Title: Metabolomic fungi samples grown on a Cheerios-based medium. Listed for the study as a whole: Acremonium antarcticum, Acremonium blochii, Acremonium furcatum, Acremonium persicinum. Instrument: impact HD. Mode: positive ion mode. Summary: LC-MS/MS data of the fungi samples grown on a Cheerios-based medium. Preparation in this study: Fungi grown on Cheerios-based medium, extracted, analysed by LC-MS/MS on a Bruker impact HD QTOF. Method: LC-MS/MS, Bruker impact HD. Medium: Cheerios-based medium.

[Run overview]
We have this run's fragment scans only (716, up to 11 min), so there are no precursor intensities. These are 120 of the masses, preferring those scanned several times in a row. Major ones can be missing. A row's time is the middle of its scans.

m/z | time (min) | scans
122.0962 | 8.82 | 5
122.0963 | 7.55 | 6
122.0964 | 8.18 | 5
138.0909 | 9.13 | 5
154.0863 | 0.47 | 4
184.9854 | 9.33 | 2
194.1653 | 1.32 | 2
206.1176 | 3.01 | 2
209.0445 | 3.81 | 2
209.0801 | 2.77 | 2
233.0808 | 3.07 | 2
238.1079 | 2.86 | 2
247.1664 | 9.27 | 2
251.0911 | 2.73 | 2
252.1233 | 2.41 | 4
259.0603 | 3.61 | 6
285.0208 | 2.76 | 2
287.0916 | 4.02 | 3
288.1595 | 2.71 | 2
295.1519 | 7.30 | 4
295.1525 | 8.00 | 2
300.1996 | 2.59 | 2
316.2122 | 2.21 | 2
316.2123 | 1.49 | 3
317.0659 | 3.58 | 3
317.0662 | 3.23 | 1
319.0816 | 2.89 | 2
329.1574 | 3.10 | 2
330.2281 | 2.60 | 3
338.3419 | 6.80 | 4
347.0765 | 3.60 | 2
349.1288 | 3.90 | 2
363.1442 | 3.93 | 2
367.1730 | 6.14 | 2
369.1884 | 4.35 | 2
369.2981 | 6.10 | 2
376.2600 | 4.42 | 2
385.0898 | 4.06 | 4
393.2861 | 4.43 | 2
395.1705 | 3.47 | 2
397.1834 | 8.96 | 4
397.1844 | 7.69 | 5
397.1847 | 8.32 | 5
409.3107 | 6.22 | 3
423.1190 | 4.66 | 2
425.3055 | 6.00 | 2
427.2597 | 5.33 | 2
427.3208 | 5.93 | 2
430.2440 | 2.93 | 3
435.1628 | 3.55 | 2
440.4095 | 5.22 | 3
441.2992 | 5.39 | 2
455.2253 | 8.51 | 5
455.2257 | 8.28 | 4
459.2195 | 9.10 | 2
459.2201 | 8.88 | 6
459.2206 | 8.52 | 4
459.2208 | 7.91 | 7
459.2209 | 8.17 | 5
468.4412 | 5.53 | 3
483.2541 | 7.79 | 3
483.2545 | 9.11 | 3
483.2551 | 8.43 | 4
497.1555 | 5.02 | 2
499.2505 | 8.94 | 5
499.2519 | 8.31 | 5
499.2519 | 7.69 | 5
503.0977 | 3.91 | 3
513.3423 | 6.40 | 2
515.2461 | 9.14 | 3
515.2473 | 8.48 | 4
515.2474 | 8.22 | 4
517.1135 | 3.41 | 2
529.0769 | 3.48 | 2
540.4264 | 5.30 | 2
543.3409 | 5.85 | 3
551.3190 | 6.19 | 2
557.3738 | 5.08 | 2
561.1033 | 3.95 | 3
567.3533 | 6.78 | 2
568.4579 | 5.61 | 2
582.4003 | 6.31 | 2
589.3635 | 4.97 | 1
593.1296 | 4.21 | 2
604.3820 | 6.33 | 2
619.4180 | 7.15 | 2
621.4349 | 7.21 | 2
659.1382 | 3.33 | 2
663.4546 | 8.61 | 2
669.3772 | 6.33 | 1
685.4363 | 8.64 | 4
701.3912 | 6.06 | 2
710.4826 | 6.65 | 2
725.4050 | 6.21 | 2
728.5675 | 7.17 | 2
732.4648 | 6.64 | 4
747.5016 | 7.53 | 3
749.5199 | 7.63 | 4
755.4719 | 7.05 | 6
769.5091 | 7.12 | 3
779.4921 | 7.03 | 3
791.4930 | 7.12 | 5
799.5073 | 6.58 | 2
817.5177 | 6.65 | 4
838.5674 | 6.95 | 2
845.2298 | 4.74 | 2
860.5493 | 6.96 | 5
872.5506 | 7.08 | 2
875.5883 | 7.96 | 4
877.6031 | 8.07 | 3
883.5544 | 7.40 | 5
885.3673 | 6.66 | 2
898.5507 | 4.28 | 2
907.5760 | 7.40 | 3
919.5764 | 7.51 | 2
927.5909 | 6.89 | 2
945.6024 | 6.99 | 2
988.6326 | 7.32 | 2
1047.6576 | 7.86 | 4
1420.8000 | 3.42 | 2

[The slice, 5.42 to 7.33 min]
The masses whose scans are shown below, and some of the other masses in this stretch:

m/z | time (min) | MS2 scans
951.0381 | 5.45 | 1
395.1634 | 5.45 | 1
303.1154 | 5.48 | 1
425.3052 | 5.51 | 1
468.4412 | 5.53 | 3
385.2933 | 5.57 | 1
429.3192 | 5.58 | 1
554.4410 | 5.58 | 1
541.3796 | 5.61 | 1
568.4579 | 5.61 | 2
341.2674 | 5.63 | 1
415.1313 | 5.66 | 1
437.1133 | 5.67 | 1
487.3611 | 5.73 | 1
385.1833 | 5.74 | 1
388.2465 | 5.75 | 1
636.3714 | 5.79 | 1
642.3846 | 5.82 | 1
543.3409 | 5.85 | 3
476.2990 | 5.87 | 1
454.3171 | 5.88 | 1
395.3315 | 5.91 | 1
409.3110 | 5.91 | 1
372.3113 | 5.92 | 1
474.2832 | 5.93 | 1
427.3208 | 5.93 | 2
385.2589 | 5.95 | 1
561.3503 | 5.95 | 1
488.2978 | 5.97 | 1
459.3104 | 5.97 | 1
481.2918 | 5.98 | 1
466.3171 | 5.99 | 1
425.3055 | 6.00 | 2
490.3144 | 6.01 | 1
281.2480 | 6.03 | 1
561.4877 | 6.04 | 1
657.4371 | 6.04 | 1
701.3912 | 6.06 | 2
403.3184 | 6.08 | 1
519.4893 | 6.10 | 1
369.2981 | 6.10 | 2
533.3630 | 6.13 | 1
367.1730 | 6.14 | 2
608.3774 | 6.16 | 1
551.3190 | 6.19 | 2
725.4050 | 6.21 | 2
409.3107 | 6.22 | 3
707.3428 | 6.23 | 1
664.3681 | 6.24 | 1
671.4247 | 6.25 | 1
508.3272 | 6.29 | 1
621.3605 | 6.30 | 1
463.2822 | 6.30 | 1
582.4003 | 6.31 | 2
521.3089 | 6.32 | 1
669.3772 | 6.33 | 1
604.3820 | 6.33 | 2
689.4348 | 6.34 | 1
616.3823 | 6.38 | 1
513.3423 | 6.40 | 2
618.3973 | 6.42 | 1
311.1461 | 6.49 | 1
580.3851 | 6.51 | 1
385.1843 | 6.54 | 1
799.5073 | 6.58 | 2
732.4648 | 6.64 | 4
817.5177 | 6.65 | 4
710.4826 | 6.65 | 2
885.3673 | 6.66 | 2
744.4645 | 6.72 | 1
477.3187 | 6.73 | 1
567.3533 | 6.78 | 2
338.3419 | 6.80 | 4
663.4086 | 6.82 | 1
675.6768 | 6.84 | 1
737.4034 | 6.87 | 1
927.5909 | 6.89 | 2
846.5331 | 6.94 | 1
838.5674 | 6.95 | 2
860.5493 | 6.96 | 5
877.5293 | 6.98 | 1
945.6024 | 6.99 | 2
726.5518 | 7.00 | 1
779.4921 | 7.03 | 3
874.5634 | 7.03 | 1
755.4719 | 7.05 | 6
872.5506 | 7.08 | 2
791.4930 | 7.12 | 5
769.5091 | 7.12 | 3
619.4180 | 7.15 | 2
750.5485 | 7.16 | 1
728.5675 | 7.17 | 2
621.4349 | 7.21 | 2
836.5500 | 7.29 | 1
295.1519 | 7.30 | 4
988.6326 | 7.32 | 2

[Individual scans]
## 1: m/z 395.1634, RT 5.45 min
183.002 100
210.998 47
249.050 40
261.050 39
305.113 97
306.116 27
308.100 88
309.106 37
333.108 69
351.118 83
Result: Likely calcium adduct ion: CaC13H31N4O5S+. Confidence 0.65.

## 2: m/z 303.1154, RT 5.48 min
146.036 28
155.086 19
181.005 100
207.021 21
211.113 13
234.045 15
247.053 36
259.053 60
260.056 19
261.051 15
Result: Losses from the precursor: C4H8 to 247.053. By mass alone: 155.086 C12H11+. No formula scored well. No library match.

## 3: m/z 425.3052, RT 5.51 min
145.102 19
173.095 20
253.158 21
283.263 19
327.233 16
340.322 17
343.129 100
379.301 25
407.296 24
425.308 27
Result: Best ion formula, uncertain: C28H41O3+.

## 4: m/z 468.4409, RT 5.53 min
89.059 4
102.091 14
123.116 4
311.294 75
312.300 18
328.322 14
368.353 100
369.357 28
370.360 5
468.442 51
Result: Tentatively CCCCCCCCCCCCCCCCCC(=O)OCCN1C(C)(C)CC(O)CC1(C)C or a related isomer (C29H57NO3, [M+H]+). Confidence 0.62. Class: Fatty Acyls.
Annotated peaks: m/z 102.091 C5H12NO+; m/z 123.116 C9H15+; m/z 311.294 C20H39O2+; m/z 328.322 C20H42NO2+; m/z 368.353 C23H46NO2+; m/z 468.442 C29H58NO3+ precursor

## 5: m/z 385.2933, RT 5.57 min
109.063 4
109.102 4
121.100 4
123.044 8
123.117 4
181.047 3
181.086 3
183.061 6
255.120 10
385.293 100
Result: By mass alone: 123.117 C9H15+. No formula scored well. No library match.

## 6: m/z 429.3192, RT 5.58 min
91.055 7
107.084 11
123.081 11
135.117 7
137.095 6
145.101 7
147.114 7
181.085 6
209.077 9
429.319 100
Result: Best ion formula, uncertain: C22H46NaO6+. Confidence 0.53.
Annotated peaks: m/z 91.055 C7H7+; m/z 123.081 C8H11O+; m/z 135.117 C10H15+; m/z 137.095 C9H13O+; m/z 145.101 C11H13+; m/z 429.319 C22H46NaO6+ precursor

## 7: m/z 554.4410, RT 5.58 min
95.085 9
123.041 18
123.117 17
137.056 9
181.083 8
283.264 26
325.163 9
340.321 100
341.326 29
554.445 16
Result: By mass alone: 123.117 C9H15+, 95.085 C7H11+. No formula scored well. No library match.

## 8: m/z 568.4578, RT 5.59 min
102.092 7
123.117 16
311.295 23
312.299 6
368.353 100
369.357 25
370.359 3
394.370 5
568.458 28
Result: C33H62NO6+; most likely C33H61NO6 as [M+H]+. No structure assigned. Confidence 0.85.
Ranked candidates for C33H61NO6 [M+H]+: 0.21 CCCCCCCCCCCCCCCCCC(=O)OCCN1C(C)(C)CC(OC(=O)CCC(=O)O)CC1(C)C (in silico); 0.79 something else
Annotated peaks: m/z 102.092 C5H12NO+; m/z 123.117 C9H15+; m/z 311.295 C20H39O2+; m/z 368.353 C23H46NO2+; m/z 568.458 C33H62NO6+ precursor

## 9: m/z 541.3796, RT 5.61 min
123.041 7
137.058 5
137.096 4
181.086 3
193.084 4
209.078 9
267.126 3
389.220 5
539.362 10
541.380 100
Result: By mass alone: 137.096 C9H13O+. No formula scored well. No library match.

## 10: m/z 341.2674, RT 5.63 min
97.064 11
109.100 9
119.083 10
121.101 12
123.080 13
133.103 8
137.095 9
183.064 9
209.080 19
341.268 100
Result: Best ion formula, uncertain: C20H37O4+. This scan alone may not settle the call.

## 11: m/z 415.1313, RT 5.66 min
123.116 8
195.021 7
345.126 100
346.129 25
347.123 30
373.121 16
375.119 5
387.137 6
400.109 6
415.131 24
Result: C23H24ClO5+; most likely C23H23ClO5 as [M+H]+. No structure assigned. Confidence 0.80.
Ranked candidates for C23H23ClO5 [M+H]+: 0.18 CCC(C)C=C(C)C=CC1=CC2=C(Cl)C3=C(C(C)=O)C(=O)OC3(C)C(=O)C2=CO1; 0.18 Rubrorotiorin, CCC(C)C=C(C)C=CC1=CC2=C(Cl)C(=O)C3(C)OC(=O)C(C(C)=O)=C3C2=CO1; 0.64 something else
Annotated peaks: m/z 123.116 C9H15+; m/z 195.021 C10H8ClO2+; m/z 345.126 C20H22ClO3+; m/z 373.121 C21H22ClO4+; m/z 387.137 C22H24ClO4+; m/z 415.131 C23H24ClO5+ precursor

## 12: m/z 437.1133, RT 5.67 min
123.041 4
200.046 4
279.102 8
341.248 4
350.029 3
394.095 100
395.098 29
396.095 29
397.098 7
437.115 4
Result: Elutes with scan 11, and together they fit one molecule, C23H23ClO5, as [M+H]+ there and [M+Na]+ here. That would make the ion C23H23ClNaO5+.

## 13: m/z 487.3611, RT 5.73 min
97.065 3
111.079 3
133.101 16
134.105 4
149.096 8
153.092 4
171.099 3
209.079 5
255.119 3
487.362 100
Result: By mass alone: 149.096 C10H13O+, 133.101 C10H13+, 97.065 C6H9O+. No formula scored well. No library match.

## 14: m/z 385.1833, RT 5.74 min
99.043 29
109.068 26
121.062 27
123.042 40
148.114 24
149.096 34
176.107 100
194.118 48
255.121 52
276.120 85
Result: By mass alone: 149.096 C10H13O+. No formula scored well. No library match.

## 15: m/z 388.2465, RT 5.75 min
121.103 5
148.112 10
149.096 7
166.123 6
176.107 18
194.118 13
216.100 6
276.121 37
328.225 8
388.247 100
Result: Best ion formula, uncertain: C21H35NNaO4+. This ion alone may not settle the call. Confidence 0.89.
Annotated peaks: m/z 148.112 C10H14N+; m/z 149.096 C10H13O+; m/z 166.123 C10H16NO+; m/z 176.107 C11H14NO+; m/z 194.118 C11H16NO2+; m/z 216.100 C11H15NNaO2+; m/z 276.121 C13H19NNaO4+; m/z 328.225 C19H31NNaO2+; m/z 388.247 C21H35NNaO4+ precursor

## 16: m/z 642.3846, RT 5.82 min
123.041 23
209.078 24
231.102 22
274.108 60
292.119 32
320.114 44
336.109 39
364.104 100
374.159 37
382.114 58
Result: Best ion formula, uncertain: C33H56NO11+. The call may need more than this one scan.

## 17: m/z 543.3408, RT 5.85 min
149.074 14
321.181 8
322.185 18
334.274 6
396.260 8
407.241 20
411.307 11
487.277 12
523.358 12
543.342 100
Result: Losses from the precursor: C4H8 to 487.277. No formula scored well. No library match.

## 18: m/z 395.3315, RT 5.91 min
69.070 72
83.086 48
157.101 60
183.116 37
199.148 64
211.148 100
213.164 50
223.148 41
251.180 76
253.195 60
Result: Composition C28H43O+; not identified further. Confidence 1.00. Class: Steroids and steroid derivatives.
Ranked candidates: 0.17 Cerevisterol, CC(C)C(C)C=CC(C)C1CCC2C3=CC(O)C4(O)CC(O)CCC4(C)C3CCC21C as [M+H-2H2O]+; 0.14 ergosta-5,7,22,24(28)-tetraen-3beta-ol, C=C(C=CC(C)C1CCC2C3=CC=C4CC(O)CCC4(C)C3CCC21C)C(C)C as [M+H]+; 0.06 2beta,3beta,12alpha-trihydroxyergosta-7,22-diene, CC(C)C(C)C=CC(C)C1CCC2C3=CCC4CC(O)C(O)CC4(C)C3CC(O)C21C as [M+H-2H2O]+; 0.63 something else
Annotated peaks: m/z 69.070 C5H9+; m/z 83.086 C6H11+; m/z 157.101 C12H13+; m/z 183.116 C14H15+; m/z 199.148 C15H19+; m/z 211.148 C16H19+; m/z 213.164 C16H21+; m/z 223.148 C17H19+; m/z 251.180 C19H23+; m/z 253.195 C19H25+

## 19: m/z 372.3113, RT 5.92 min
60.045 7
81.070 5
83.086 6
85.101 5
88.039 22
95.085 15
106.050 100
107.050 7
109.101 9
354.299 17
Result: C21H41NO4, [M+H]+: Ser-C18:0 or an isomer (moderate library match). CCCCCCCCCCCCCCCCCC(=O)NC(CO)C(=O)O Branching and double-bond position are not determined by this spectrum.
Annotated peaks: m/z 81.070 C6H9+; m/z 83.086 C6H11+; m/z 85.101 C6H13+; m/z 88.039 C3H6NO2+; m/z 95.085 C7H11+; m/z 106.050 C3H8NO3+; m/z 107.050 C7H7O+; m/z 109.101 C8H13+; m/z 354.299 C21H40NO3+

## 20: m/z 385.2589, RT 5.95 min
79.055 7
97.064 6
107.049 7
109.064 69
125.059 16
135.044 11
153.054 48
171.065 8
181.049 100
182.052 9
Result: C21H37O6+; most likely C21H36O6 as [M+H]+. No structure assigned. Confidence 0.95.
Ranked candidates for C21H36O6 [M+H]+: 0.22 tributyl cyclohexane-1,2,3-tricarboxylate, CCCCOC(=O)C1CCCC(C(=O)OCCCC)C1C(=O)OCCCC; 0.15 tributyl cyclohexane-1,2,4-tricarboxylate, CCCCOC(=O)C1CCC(C(=O)OCCCC)C(C(=O)OCCCC)C1; 0.09 tris(2-methylpropyl) cyclohexane-1,2,3-tricarboxylate, CC(C)COC(=O)C1CCCC(C(=O)OCC(C)C)C1C(=O)OCC(C)C; 0.06 tributyl cyclohexane-1,3,5-tricarboxylate, CCCCOC(=O)C1CC(C(=O)OCCCC)CC(C(=O)OCCCC)C1; 0.06 tris(2-methylpropyl) cyclohexane-1,2,4-tricarboxylate, CC(C)COC(=O)C1CCC(C(=O)OCC(C)C)C(C(=O)OCC(C)C)C1; 0.42 something else
Annotated peaks: m/z 79.055 C6H7+; m/z 97.064 C6H9O+; m/z 107.049 C7H7O+; m/z 109.064 C7H9O+; m/z 125.059 C7H9O2+; m/z 135.044 C8H7O2+; m/z 153.054 C8H9O3+; m/z 171.065 C8H11O4+; m/z 181.049 C9H9O4+

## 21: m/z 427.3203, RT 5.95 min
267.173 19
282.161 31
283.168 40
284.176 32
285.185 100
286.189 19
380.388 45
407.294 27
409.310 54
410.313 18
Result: C28H43O3+; most likely C28H42O3 as [M+H]+. No structure assigned. Confidence 0.86.
Ranked candidates for C28H42O3 [M+H]+: 0.06 3beta,14beta-dihydroxyergosta-5,8,22-trien-7-one, CC(C)C(C)C=CC(C)C1CCC2(O)C3=C(CCC12C)C1(C)CCC(O)CC1=CC3=O; 0.05 CC(C)C(C)C=CC(C)C1CC(O)C2C3=C(CCC12C)C1(C)CCC(O)CC1=CC3=O (in silico); 0.03 CC(C)C(C)C=CC(C)C1(O)CCC2C3=C(CCC21C)C1(C)CCC(O)CC1=CC3=O (in silico); 0.86 something else
Annotated peaks: m/z 282.161 C19H22O2+•; m/z 283.168 C19H23O2+; m/z 284.176 C19H24O2+•; m/z 285.185 C19H25O2+; m/z 409.310 C28H41O2+

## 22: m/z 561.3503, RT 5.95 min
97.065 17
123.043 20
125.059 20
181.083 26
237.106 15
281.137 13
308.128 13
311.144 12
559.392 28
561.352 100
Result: By mass alone: 125.059 C7H9O2+, 97.065 C6H9O+. No formula scored well. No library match.

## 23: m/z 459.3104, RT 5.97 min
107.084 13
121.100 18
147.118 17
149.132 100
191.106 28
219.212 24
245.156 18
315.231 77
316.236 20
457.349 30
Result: C28H43O5+; most likely C28H42O5 as [M+H]+. No structure assigned. Confidence 0.83.
Ranked candidates for C28H42O5 [M+H]+: 0.31 Chaxine B, CC(C)C(C)C=CC(C)C1CCC2C(=CC(=O)OC3(C)CCC(O)CC3=O)C(=O)CCC21C; 0.69 something else
Annotated peaks: m/z 121.100 C9H13+; m/z 149.132 C11H17+; m/z 191.106 C12H15O2+; m/z 315.231 C21H31O2+

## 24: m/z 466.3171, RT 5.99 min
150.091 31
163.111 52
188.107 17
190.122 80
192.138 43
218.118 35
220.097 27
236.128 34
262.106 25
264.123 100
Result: Best ion formula, uncertain: C26H44NO6+. This ion alone may not settle the call. Confidence 0.74.
Annotated peaks: m/z 150.091 C9H12NO+; m/z 163.111 C11H15O+; m/z 188.107 C12H14NO+; m/z 190.122 C12H16NO+; m/z 192.138 C12H18NO+; m/z 218.118 C13H16NO2+; m/z 220.097 C12H14NO3+; m/z 236.128 C13H18NO3+; m/z 264.123 C14H18NO4+

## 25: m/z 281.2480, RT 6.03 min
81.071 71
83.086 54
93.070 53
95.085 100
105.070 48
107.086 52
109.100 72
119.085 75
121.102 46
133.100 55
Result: Composition C18H33O2+; not identified further. Confidence 1.00. Class: Fatty Acyls.
Annotated peaks: m/z 83.086 C6H11+; m/z 93.070 C7H9+; m/z 95.085 C7H11+; m/z 105.070 C8H9+; m/z 107.086 C8H11+; m/z 109.100 C8H13+; m/z 119.085 C9H11+; m/z 121.102 C9H13+; m/z 133.100 C10H13+

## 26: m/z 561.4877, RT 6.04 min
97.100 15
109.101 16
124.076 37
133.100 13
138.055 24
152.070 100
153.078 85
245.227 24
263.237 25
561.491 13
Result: Composition C36H65O4+; not identified further. This scan alone may not settle the call. Some main peaks are unassigned, so the spectrum may be mixed.

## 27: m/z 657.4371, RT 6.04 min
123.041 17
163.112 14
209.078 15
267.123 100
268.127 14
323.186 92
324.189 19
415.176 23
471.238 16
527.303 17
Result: Best ion formula, uncertain: C39H61O8+. This scan alone may not settle the call.

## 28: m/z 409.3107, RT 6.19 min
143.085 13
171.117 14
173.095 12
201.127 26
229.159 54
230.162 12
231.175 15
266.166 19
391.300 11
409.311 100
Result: Best ion formula, uncertain: C28H41O2+. Confidence 0.56.
Annotated peaks: m/z 143.085 C11H11+; m/z 171.117 C13H15+; m/z 173.095 C12H13O+; m/z 201.127 C14H17O+; m/z 229.159 C16H21O+; m/z 231.175 C16H23O+; m/z 266.166 C19H22O+•; m/z 391.300 C28H39O+; m/z 409.311 C28H41O2+ precursor

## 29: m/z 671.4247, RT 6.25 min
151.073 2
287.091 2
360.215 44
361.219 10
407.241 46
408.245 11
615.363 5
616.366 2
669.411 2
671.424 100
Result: Tentative formulas, best first: C36H60N2NaO8+ 0.11. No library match.

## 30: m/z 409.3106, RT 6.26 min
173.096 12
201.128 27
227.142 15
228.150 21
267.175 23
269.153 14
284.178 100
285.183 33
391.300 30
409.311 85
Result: Best ion formula, uncertain: C28H41O2+. This scan alone may not settle the call. Confidence 0.79.
Ranked candidates for C28H40O2 [M+H]+: 0.07 Ganodermaside B, CC(C)C(C)C=CC(C)C1CC(O)C2=C3C=CC4=CC(=O)CCC4(C)C3CCC21C; 0.05 CC(C)C(C)C=CC(C)(O)C1CCC2=C3C=CC4=CC(=O)CCC4(C)C3CCC21C; 0.03 23r-hydroxy-(20z,24r)-ergosta-4,6,8(14),20(22)-tetraen3-one, CC(=CC(O)C(C)C(C)C)C1CCC2=C3C=CC4=CC(=O)CCC4(C)C3CCC21C; 0.85 something else
Annotated peaks: m/z 173.096 C12H13O+; m/z 201.128 C14H17O+; m/z 227.142 C16H19O+; m/z 228.150 C16H20O+•; m/z 269.153 C18H21O2+; m/z 284.178 C19H24O2+•; m/z 391.300 C28H39O+; m/z 409.311 C28H41O2+ precursor

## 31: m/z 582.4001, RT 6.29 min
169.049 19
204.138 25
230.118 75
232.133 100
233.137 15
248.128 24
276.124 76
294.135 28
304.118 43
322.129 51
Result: By mass alone: 169.049 C8H9O4+. No formula scored well. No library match.

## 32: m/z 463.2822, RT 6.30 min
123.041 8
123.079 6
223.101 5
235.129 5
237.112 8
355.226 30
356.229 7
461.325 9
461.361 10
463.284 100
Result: Best ion formula, uncertain: C28H40NaO4+. This scan alone may not settle the call.

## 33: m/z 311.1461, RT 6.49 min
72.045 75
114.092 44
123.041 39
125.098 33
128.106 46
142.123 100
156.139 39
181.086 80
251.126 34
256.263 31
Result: Best ion formula, uncertain: C14H24NaO6+. The call may need more than this one scan.

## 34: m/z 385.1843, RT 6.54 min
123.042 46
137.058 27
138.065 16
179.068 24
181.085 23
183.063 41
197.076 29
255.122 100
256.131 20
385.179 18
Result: Likely calcium adduct ion: CaC17H33N2O3S+. Confidence 0.59.

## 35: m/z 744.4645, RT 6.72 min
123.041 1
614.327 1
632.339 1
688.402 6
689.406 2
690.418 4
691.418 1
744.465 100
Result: Losses from the precursor: C4H8 to 688.402. Tentative formulas, best first: C37H66N3O12+ 0.15. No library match.

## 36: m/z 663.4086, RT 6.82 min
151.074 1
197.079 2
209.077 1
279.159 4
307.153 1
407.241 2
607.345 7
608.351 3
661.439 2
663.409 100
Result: C35H60NaO10+; most likely C35H60O10 as [M+Na]+. No structure assigned. Confidence 0.74.
Annotated peaks: m/z 151.074 C7H12NaO2+; m/z 197.079 C8H14NaO4+; m/z 279.159 C16H23O4+; m/z 307.153 C17H23O5+; m/z 407.241 C21H36NaO6+; m/z 607.345 C31H52NaO10+; m/z 663.409 C35H60NaO10+ precursor

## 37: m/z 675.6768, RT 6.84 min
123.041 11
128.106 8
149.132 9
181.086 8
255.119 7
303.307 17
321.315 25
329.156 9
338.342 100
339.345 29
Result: Composition C44H87N2O2+; not identified further. This scan alone may not settle the call. Confidence 0.95.
Annotated peaks: m/z 149.132 C11H17+; m/z 321.315 C22H41O+; m/z 338.342 C22H44NO+

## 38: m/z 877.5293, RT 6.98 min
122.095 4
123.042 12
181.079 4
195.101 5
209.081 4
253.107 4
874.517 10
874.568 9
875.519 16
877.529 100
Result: No formula scored well. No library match.

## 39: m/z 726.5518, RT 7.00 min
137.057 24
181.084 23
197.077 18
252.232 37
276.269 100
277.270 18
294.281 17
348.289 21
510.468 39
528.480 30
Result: No formula scored well. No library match.

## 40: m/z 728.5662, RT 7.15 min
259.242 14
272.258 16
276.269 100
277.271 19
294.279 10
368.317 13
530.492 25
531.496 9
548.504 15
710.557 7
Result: [M+H]+ of HexCer 35:2;O3, C41H77NO9. Confidence 0.96.
Annotated peaks: m/z 259.242 C19H31+; m/z 272.258 C16H34NO2+; m/z 276.269 C19H34N+; m/z 294.279 C19H36NO+; m/z 368.317 C22H42NO3+; m/z 530.492 C35H64NO2+; m/z 548.504 C35H66NO3+; m/z 710.557 C41H76NO8+

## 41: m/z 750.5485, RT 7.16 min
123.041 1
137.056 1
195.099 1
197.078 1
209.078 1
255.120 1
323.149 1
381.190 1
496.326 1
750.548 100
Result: Elutes with scan 40, and together they fit one molecule, C41H77NO9, as [M+H]+ there and [M+Na]+ here. Probably HexCer 35:2;O3, C41H77NO9, as [M+Na]+. This ion alone may not settle the call. Confidence 0.88.
Annotated peaks: m/z 195.099 C9H16NaO3+; m/z 197.078 C8H14NaO4+; m/z 209.078 C9H14NaO4+; m/z 255.120 C11H20NaO5+; m/z 323.149 C17H23O6+; m/z 381.190 C20H29O7+; m/z 496.326 C27H46NO7+; m/z 750.548 C41H77NNaO9+ precursor

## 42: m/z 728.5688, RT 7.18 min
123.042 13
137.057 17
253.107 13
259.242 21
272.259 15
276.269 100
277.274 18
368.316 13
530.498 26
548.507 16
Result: C41H78NO9+; most likely C41H77NO9 as [M+H]+. No structure assigned. Confidence 0.92. Class: Sphingolipids.
Annotated peaks: m/z 253.107 C13H17O5+; m/z 259.242 C19H31+; m/z 276.269 C19H34N+; m/z 368.316 C22H42NO3+

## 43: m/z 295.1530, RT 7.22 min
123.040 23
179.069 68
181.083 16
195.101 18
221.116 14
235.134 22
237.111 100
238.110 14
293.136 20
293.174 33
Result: Best ion formula, uncertain: C14H24NaO5+. This scan alone may not settle the call.

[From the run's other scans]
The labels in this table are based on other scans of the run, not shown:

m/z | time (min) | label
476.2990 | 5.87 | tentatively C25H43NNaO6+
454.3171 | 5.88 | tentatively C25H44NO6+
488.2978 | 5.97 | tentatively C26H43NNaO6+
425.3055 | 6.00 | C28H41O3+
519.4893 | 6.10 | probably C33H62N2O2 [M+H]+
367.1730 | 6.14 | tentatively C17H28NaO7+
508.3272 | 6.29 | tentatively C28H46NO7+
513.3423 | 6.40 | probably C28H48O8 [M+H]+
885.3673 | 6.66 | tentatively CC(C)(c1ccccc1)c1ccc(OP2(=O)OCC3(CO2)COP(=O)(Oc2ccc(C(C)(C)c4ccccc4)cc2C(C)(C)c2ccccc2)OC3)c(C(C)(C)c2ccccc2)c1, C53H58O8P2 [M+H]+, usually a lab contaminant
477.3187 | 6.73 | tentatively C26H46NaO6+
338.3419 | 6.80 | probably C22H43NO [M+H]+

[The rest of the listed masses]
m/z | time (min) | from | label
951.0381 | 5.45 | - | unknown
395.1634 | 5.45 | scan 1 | probably a calcium adduct ion
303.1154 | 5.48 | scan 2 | unknown
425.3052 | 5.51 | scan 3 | tentatively C28H41O3+
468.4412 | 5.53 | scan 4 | tentatively CCCCCCCCCCCCCCCCCC(=O)OCCN1C(C)(C)CC(O)CC1(C)C or an isomer, C29H57NO3 [M+H]+, usually a lab contaminant
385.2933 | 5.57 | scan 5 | unknown
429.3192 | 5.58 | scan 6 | tentatively C22H46NaO6+
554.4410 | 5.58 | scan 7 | unknown
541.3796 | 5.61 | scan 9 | unknown
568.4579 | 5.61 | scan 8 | probably C33H61NO6 [M+H]+
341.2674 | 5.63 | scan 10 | tentatively C20H37O4+
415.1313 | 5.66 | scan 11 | probably C23H23ClO5 [M+H]+
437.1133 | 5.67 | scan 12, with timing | probably [M+Na]+ of the molecule that gives 415.1313 (C23H23ClO5)
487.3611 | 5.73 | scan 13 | unknown
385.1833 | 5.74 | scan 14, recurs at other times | unknown (perhaps background, or a peak's tail)
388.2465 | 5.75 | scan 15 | tentatively C21H35NNaO4+
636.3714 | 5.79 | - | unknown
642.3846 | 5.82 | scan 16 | tentatively C33H56NO11+
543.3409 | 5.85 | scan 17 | unknown
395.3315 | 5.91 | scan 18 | C28H43O+
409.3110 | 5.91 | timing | probably [M+H-H2O]+ of the molecule that gives 427.3208 (C28H42O3)
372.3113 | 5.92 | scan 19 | tentatively Ser-C18:0 or an isomer, C21H41NO4 [M+H]+
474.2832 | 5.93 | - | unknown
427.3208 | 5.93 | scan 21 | probably C28H42O3 [M+H]+
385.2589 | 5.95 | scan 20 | probably C21H36O6 [M+H]+
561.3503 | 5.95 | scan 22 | unknown
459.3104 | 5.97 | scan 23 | probably C28H42O5 [M+H]+
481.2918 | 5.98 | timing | probably [M+Na]+ of the molecule that gives 459.3104 (C28H42O5)
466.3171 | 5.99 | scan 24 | tentatively C26H44NO6+
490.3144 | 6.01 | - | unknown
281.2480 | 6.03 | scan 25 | C18H33O2+
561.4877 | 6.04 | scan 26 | probably C36H65O4+ (the spectrum may be mixed)
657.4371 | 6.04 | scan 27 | tentatively C39H61O8+
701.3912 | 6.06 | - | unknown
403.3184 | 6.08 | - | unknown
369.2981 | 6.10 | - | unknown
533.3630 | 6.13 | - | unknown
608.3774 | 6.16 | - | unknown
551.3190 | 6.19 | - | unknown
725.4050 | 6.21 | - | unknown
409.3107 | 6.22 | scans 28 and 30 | tentatively C28H41O2+
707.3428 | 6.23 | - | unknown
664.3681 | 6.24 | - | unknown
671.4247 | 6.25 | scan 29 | unknown
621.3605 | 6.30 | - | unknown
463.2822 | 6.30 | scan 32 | tentatively C28H40NaO4+
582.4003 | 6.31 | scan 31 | unknown
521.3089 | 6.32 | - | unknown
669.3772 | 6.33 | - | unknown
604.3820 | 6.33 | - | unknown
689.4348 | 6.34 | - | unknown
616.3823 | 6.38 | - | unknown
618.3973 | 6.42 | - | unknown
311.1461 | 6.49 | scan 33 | tentatively C14H24NaO6+
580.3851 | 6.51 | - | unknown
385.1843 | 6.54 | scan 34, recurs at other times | probably a calcium adduct ion (perhaps background, or a peak's tail)
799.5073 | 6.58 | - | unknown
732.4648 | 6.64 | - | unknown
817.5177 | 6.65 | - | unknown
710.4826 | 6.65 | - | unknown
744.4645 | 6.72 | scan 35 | unknown
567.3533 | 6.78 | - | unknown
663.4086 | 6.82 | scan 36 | probably C35H60O10 [M+Na]+
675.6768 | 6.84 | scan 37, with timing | probably [2M+H]+ of the molecule that gives 338.3419 (C22H43NO)
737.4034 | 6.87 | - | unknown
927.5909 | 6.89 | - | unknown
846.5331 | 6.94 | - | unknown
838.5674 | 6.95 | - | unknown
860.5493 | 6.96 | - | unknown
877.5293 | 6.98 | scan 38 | unknown
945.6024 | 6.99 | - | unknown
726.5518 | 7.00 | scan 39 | unknown
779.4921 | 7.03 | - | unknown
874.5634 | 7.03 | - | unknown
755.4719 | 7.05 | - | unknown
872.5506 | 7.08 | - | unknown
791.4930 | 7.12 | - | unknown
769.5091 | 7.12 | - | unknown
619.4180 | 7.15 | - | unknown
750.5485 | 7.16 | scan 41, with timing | probably [M+Na]+ of the molecule that gives 728.5675 (HexCer 35:2;O3)
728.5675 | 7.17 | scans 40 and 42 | HexCer 35:2;O3, C41H77NO9 [M+H]+
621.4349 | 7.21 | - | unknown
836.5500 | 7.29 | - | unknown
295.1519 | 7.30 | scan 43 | tentatively C14H24NaO5+
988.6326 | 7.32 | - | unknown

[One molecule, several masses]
- At 5.66 min, 2 masses probably come from one molecule, C23H23ClO5: 415.1313 [M+H]+ and 437.1133 [M+Na]+.
- At 5.93 min, 2 masses probably come from one molecule, C28H42O3: 427.3208 [M+H]+ and 409.3110 [M+H-H2O]+.
- At 5.97 min, 2 masses probably come from one molecule, C28H42O5: 459.3104 [M+H]+ and 481.2918 [M+Na]+.
- At 6.80 min, 2 masses probably come from one molecule, C22H43NO: 338.3419 [M+H]+ and 675.6768 [2M+H]+.
- At 7.17 min, 2 masses probably come from one molecule, HexCer 35:2;O3 (C41H77NO9): 728.5675 [M+H]+ and 750.5485 [M+Na]+.